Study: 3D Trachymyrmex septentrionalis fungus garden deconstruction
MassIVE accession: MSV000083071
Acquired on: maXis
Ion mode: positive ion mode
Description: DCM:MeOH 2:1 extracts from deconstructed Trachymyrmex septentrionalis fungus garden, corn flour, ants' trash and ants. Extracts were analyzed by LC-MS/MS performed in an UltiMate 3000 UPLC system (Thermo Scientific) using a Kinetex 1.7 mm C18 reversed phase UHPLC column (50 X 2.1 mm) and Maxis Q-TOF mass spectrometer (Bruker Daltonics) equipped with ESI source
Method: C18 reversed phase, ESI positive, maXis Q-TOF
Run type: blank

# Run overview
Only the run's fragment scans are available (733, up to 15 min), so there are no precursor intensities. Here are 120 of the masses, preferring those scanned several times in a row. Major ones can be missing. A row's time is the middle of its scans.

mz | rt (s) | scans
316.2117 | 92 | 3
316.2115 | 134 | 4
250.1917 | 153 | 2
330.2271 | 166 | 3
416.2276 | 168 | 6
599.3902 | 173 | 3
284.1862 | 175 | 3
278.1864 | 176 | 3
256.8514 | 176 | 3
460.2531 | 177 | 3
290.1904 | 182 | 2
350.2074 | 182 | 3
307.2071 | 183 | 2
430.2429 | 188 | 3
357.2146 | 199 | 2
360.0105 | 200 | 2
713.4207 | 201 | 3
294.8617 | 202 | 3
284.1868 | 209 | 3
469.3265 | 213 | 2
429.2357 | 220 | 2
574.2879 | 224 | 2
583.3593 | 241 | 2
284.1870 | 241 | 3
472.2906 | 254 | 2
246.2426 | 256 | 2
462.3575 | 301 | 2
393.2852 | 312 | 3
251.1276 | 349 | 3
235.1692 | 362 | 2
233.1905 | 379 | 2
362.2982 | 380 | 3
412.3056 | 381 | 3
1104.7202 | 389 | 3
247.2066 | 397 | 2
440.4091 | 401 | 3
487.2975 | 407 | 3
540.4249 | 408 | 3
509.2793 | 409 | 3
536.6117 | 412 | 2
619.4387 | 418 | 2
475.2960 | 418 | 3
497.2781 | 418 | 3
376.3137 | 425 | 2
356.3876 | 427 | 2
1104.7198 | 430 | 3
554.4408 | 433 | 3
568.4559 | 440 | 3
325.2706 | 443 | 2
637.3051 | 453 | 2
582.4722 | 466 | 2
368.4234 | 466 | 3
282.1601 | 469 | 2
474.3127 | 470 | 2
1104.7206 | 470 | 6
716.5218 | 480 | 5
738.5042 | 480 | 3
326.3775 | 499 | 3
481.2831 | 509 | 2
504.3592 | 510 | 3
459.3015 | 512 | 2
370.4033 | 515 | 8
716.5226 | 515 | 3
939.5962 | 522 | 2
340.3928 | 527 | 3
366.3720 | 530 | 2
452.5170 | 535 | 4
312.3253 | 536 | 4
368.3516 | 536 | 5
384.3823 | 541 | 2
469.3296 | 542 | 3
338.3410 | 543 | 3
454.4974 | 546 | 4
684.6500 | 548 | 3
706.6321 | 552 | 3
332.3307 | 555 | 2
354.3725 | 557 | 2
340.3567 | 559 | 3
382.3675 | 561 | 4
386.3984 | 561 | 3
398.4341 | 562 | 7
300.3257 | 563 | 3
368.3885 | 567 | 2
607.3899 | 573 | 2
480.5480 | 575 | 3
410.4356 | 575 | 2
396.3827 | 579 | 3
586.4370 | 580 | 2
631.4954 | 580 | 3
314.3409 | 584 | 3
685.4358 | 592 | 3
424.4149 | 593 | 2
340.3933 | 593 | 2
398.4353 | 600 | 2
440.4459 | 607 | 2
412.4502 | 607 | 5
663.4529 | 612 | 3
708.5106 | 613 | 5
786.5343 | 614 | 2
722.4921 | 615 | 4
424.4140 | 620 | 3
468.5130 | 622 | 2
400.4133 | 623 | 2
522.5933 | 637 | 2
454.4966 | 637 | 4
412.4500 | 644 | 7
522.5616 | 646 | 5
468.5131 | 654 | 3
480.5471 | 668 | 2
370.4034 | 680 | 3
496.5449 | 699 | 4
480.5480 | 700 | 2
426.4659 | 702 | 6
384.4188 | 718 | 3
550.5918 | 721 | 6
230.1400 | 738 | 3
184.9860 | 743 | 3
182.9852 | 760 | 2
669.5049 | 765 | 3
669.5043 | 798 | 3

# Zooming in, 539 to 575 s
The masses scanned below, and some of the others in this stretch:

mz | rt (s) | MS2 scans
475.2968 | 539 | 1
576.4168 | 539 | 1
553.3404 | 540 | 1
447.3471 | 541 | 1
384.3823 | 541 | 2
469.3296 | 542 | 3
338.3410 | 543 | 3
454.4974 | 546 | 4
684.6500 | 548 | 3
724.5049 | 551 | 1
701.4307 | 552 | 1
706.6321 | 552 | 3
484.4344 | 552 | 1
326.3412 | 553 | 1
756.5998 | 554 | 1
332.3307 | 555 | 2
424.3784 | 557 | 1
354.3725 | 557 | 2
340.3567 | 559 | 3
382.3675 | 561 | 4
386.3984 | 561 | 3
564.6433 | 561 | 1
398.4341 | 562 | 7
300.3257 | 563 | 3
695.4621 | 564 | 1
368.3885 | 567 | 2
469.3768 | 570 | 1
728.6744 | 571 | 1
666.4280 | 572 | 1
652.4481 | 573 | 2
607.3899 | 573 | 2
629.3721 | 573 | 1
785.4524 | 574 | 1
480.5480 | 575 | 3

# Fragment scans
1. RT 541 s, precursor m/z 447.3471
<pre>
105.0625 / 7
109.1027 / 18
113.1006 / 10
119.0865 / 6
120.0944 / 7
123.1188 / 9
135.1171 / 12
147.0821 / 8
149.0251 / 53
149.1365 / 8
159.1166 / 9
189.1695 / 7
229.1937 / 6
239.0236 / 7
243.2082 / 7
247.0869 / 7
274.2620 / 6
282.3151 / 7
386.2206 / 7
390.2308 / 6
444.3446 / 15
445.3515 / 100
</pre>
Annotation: Best ion formula, uncertain: C28H47O4+. Some main peaks are unassigned, so the spectrum may be mixed.

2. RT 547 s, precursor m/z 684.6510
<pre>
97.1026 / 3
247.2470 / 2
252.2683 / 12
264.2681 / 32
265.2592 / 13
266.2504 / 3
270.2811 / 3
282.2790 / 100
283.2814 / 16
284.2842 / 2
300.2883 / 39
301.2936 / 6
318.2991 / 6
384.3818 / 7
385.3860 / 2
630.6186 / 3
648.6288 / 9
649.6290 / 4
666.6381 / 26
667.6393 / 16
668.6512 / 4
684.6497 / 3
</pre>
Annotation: Tentatively the lipid Cer 42:0;O4 (C42H85NO5, [M+H]+).
Fragment ions:
  252.2683: C17H34N+
  264.2681: C18H34N+
  282.2790: C18H36NO+
  648.6288: C42H82NO3+ loss of 2 H2O
  666.6381: C42H84NO4+ loss of H2O
  684.6497: precursor

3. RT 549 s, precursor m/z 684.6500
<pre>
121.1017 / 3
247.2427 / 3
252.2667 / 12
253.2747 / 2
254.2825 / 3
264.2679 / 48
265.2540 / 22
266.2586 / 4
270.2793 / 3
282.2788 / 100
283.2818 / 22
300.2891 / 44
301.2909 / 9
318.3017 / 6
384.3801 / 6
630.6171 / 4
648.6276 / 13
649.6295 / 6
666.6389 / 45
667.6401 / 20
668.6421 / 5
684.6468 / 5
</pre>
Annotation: Tentatively the lipid Cer 42:0;O4 (C42H85NO5, [M+H]+).
Fragment ions:
  264.2679: C18H34N+
  265.2540: C18H33O+
  282.2788: C18H36NO+
  300.2891: C18H38NO2+
  318.3017: C18H40NO3+
  648.6276: C42H82NO3+ loss of 2 H2O
  666.6389: C42H84NO4+ loss of H2O
  684.6468: precursor

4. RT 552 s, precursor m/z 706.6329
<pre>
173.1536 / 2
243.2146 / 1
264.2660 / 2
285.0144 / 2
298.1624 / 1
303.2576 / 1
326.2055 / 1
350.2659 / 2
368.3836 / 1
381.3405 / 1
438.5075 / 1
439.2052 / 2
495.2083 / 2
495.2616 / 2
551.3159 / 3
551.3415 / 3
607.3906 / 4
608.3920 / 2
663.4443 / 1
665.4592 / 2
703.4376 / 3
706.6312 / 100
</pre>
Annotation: Comes out with scan 2, and the two masses fit one molecule, C42H85NO5, as [M+H]+ there and [M+Na]+ here. The ion is then C42H85NNaO5+.

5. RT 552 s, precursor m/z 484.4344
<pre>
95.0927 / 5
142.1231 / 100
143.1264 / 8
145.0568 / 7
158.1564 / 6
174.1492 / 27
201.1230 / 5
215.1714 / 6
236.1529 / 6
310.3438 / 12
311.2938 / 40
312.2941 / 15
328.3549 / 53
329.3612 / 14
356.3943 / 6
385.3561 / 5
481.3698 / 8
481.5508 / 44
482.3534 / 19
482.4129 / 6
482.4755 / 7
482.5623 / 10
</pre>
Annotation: Best ion formula, uncertain: C29H58NO4+.
Fragment ions:
  142.1231: C8H16NO+
  174.1492: C9H20NO2+
  311.2938: C20H39O2+

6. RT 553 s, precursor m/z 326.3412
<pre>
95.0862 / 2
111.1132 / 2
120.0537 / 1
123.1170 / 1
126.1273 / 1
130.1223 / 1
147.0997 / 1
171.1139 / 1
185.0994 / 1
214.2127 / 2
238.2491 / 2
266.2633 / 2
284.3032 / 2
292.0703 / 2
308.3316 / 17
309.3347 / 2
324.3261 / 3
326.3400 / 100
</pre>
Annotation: Precursor loses H2O to 308.3316. Tentative formulas, best first: C21H44NO+, score 0.96. Top candidate: [M+H]+ of C21H43NO. If C21H44NO+: fragments: 308.3316 C21H42N+, 130.1223 C7H16NO+, 126.1273 C8H16N+, 123.1170 C9H15+, 95.0862 C7H11+.

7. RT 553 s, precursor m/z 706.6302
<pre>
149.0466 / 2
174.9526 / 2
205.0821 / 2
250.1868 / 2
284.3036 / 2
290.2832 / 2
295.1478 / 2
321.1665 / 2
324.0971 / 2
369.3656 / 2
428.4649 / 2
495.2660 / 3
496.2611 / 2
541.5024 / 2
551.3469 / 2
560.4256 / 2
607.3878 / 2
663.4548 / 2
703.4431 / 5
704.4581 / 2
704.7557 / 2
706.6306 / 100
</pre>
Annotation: Appears at about the same time as scan 2, and together they fit one molecule, C42H85NO5, as [M+H]+ there and [M+Na]+ here. That would make the ion C42H85NNaO5+.

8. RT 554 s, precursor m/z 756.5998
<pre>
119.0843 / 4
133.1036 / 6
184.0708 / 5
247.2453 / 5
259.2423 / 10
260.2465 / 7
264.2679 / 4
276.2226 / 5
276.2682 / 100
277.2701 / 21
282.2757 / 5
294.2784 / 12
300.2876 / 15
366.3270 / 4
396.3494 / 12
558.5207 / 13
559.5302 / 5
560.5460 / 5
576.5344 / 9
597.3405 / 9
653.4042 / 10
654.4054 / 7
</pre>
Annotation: Best ion formula, uncertain: C43H82NO9+. This ion alone may not settle the call.
Fragment ions:
  259.2423: C19H31+
  264.2679: C18H34N+
  276.2682: C19H34N+
  294.2784: C19H36NO+
  396.3494: C24H46NO3+
  559.5302: C34H71O5+
  576.5344: C37H70NO3+

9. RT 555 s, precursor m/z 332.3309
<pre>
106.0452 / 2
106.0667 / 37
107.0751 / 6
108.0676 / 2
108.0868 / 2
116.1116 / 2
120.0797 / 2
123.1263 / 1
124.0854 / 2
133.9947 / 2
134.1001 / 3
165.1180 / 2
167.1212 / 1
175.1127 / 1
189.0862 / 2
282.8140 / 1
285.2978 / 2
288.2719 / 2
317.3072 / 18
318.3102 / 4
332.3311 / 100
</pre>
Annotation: Composition C23H42N+; not identified further. A better scan would help confirm this.

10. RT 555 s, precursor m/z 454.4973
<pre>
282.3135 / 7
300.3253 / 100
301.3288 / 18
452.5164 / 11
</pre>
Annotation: Best ion formula, uncertain: C30H64NO+.
Fragment ions:
  300.3253: C19H42NO+

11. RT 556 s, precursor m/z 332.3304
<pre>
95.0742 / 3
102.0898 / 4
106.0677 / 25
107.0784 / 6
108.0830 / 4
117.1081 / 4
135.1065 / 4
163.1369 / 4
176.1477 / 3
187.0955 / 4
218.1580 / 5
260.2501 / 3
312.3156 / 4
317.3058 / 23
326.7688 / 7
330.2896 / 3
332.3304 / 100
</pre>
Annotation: Best ion formula, uncertain: C23H42N+.

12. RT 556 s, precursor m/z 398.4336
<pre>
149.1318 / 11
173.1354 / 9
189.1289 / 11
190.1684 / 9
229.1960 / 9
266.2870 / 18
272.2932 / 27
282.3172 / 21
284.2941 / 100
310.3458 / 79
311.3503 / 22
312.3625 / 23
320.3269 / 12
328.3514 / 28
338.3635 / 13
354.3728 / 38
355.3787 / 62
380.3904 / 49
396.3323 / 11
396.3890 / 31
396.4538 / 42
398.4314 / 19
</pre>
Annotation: Best ion formula, uncertain: C26H56NO+. A better scan would help confirm this.

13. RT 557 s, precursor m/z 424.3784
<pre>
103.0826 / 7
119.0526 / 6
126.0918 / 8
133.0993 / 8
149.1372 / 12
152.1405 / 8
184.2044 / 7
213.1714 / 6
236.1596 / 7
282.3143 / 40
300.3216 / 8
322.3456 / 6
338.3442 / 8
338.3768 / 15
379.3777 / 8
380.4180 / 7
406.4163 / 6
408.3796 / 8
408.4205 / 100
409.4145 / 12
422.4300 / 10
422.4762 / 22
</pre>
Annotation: Best ion formula, uncertain: C26H50NO3+. Some main peaks are unassigned, so the spectrum may be mixed.

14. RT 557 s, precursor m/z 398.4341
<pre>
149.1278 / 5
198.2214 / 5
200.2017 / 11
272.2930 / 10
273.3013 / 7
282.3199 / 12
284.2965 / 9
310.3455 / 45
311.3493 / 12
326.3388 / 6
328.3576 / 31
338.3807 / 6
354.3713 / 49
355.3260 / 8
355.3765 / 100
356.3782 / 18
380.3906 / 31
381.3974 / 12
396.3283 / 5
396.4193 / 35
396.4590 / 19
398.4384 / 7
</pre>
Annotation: Best ion formula, uncertain: C26H56NO+. A better scan would help confirm this.

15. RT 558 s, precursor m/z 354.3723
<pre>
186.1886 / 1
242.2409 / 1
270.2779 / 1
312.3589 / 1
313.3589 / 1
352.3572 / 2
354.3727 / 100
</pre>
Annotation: Composition C23H48NO+; not identified further. A better scan would help confirm this.

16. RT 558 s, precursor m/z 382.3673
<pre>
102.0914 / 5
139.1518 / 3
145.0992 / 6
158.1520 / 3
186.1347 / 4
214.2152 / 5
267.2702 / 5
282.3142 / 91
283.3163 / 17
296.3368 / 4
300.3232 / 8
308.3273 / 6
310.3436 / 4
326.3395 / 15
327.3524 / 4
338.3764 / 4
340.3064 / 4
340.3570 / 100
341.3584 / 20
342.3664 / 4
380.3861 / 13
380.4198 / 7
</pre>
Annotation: Composition C24H48NO2+; not identified further. A better scan would help confirm this.

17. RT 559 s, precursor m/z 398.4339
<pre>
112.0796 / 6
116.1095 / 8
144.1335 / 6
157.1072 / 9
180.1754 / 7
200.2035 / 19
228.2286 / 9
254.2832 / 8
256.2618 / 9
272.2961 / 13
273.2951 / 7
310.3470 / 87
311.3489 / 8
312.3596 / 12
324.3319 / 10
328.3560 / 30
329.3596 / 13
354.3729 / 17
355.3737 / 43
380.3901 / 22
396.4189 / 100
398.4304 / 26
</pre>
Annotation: Best ion formula, uncertain: C26H56NO+. A better scan would help confirm this.

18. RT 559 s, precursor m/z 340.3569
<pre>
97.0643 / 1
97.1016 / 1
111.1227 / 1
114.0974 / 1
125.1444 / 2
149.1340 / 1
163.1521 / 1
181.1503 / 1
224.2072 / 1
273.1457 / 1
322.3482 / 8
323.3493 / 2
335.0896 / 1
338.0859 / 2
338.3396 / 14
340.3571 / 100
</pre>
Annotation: Composition C22H46NO+; not identified further.

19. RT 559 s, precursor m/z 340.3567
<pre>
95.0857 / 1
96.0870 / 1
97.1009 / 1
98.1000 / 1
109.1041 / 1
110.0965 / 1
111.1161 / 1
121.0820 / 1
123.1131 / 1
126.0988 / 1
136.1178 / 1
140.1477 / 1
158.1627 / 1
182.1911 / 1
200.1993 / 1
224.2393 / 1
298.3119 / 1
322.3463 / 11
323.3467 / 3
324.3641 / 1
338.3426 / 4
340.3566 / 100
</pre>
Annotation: C22H46NO+; most likely C22H45NO as [M+H]+. No structure assigned.
Chance of each structure for C22H45NO [M+H]+:
  2-[[(Z)-icos-11-enyl]amino]ethanol, CCCCCCCCC=CCCCCCCCCCCNCCO, p=0.28
  3-(nonadec-1-enylamino)propan-1-ol, CCCCCCCCCCCCCCCCCC=CNCCCO, p=0.06
  CCCCCCCCCCCCCCCCC1CCC(O)C(C)N1 (in silico), p=0.03
  something else, p=0.63
Fragment ions:
  95.0857: C7H11+
  97.1009: C7H13+
  110.0965: C7H12N+
  182.1911: C12H24N+
  224.2393: C15H30N+
  298.3119: C19H40NO+ loss of C3H6
  322.3463: C22H44N+ loss of H2O
  340.3566: precursor

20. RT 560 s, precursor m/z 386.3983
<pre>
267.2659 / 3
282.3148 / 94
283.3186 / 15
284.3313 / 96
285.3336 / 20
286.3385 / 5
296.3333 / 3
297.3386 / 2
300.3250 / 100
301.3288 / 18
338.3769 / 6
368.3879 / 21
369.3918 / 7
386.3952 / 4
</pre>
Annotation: C24H52NO2+; most likely C24H51NO2 as [M+H]+. No structure assigned.
Fragment ions:
  282.3148: C19H40N+
  284.3313: C19H42N+
  368.3879: C24H50NO+ loss of H2O

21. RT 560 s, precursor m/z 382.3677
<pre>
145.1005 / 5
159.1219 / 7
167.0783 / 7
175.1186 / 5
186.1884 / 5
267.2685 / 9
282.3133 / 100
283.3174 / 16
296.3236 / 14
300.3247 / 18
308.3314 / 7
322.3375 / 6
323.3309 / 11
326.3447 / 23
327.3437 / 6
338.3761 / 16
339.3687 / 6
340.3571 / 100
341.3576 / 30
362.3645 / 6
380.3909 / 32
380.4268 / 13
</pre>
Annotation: Composition C24H48NO2+; not identified further. A better scan would help confirm this.

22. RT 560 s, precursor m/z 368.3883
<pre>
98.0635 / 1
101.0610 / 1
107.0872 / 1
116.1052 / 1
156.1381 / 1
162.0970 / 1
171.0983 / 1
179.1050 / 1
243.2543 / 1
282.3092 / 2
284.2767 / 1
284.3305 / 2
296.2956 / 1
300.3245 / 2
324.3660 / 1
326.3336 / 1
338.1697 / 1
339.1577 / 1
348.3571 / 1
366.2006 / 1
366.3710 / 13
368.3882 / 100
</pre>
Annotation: Composition C24H50NO+; not identified further. A better scan would help confirm this.

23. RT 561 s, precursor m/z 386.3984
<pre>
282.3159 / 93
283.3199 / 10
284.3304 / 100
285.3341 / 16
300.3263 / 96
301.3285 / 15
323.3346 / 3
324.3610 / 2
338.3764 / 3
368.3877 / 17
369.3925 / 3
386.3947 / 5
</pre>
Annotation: C24H52NO2+; most likely C24H51NO2 as [M+H]+. No structure assigned.
Fragment ions:
  282.3159: C19H40N+
  284.3304: C19H42N+
  300.3263: C19H42NO+ loss of C5H10O
  368.3877: C24H50NO+ loss of H2O

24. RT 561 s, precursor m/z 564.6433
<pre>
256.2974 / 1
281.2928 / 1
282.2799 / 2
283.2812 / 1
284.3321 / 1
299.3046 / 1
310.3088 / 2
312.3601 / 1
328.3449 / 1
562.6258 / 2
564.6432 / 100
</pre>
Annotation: Composition C39H82N+; not identified further. A better scan would help confirm this.

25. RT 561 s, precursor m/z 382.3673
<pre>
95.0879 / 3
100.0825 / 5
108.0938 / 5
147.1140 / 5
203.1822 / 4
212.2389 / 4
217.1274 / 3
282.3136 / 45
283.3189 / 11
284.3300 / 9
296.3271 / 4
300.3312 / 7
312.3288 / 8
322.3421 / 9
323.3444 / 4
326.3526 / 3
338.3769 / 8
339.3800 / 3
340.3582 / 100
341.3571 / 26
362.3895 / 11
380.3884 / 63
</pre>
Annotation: Composition C24H48NO2+; not identified further. A better scan would help confirm this.

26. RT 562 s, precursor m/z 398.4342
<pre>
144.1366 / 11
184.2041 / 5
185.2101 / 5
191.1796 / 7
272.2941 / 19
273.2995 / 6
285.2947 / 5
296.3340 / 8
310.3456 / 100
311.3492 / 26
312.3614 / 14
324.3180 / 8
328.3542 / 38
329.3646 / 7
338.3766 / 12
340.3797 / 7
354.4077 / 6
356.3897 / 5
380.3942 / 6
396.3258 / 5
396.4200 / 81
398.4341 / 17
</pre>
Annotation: Best ion formula, uncertain: C26H56NO+. A better scan would help confirm this.

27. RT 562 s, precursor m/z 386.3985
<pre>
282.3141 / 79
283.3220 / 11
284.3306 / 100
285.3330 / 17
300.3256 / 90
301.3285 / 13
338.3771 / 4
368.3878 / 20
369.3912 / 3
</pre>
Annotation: C24H52NO2+; most likely C24H51NO2 as [M+H]+. No structure assigned.
Fragment ions:
  284.3306: C19H42N+
  300.3256: C19H42NO+ loss of C5H10O
  368.3878: C24H50NO+ loss of H2O

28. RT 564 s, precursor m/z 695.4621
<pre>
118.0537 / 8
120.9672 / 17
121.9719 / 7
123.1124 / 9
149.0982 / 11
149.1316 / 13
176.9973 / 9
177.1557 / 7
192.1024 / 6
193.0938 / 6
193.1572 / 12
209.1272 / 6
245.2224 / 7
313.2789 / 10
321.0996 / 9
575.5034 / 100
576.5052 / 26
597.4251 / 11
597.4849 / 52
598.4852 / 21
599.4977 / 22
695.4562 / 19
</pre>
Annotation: C37H69NaO8P+; most likely C37H69O8P as [M+Na]+. No structure assigned.
Fragment ions:
  193.1572: C11H22NaO+
  575.5034: C35H68NaO4+
  597.4251: C32H63NaO6P+ loss of C5H6O2
  597.4849: C37H66NaO4+ loss of H3PO4

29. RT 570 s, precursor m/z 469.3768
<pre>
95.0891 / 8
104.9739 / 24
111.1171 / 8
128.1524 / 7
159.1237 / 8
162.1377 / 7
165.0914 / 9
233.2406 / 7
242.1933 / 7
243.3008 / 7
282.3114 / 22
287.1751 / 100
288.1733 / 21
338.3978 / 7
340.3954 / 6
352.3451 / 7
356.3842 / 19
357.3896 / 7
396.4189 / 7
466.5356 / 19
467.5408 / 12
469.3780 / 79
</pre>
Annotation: Small ions: 159.1237 C6H15N4O+, 111.1171 C8H15+. Tentative formulas, best first: C26H55NaO3P+, score 0.08.

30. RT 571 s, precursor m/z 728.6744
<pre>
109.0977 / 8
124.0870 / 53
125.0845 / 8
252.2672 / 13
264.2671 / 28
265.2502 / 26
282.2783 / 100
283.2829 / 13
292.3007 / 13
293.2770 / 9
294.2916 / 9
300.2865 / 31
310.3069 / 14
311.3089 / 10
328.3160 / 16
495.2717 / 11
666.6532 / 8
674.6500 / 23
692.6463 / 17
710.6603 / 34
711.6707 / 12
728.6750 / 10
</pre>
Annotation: Best ion formula, uncertain: C44H90NO6+. A better scan would help confirm this.

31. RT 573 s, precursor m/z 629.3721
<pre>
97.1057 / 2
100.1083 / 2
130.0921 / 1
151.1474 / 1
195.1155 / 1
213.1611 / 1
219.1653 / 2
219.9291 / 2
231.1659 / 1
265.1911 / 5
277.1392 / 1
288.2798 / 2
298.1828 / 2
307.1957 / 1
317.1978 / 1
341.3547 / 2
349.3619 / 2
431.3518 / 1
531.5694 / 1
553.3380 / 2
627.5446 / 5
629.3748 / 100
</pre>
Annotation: Best ion formula, uncertain: C38H55NaO4P+. This ion alone may not settle the call.

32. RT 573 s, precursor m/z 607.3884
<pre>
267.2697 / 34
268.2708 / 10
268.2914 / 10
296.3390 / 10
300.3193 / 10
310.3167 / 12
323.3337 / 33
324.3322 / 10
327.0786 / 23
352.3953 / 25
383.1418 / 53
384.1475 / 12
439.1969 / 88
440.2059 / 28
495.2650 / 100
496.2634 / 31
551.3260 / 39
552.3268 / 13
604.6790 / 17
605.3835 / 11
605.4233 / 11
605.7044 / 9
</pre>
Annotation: Best ion formula, uncertain: C38H56O4P+.

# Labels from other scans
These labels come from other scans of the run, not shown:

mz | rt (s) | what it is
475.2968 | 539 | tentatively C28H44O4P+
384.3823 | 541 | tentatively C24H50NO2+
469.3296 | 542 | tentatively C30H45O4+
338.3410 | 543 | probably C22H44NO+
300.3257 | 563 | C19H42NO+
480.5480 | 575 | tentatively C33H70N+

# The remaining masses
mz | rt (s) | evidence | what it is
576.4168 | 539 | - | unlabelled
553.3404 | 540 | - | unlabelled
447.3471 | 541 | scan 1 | tentatively C28H47O4+ (the spectrum may be mixed)
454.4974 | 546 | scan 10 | tentatively C30H64NO+
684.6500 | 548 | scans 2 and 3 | tentatively Cer 42:0;O4, C42H85NO5 [M+H]+
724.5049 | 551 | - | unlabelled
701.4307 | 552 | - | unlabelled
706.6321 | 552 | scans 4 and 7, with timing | probably [M+Na]+ of the molecule that gives 684.6500 (tentatively Cer 42:0;O4)
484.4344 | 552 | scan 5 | tentatively C29H58NO4+
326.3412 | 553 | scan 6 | unlabelled
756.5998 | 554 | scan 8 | tentatively C43H82NO9+
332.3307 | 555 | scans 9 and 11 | probably C23H42N+
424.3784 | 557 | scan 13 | tentatively C26H50NO3+ (the spectrum may be mixed)
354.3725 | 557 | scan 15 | probably C23H48NO+
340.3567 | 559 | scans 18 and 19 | probably C22H45NO [M+H]+
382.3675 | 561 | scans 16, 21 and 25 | probably C24H48NO2+
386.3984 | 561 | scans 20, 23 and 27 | probably C24H51NO2 [M+H]+
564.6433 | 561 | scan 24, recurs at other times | probably C39H82N+ (perhaps background, or a peak's tail)
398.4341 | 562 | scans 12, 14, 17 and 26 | tentatively C26H56NO+
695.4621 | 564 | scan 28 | probably C37H69O8P [M+Na]+
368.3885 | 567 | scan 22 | probably C24H50NO+
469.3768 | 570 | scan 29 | unlabelled
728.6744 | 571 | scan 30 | tentatively C44H90NO6+
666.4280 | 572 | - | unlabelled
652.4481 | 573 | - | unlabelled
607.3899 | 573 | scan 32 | tentatively C38H56O4P+
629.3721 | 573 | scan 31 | tentatively C38H55NaO4P+
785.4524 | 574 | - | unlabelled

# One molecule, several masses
- At 548 s, 2 masses probably come from one molecule, tentatively Cer 42:0;O4 (C42H85NO5): 684.6500 [M+H]+ and 706.6321 [M+Na]+.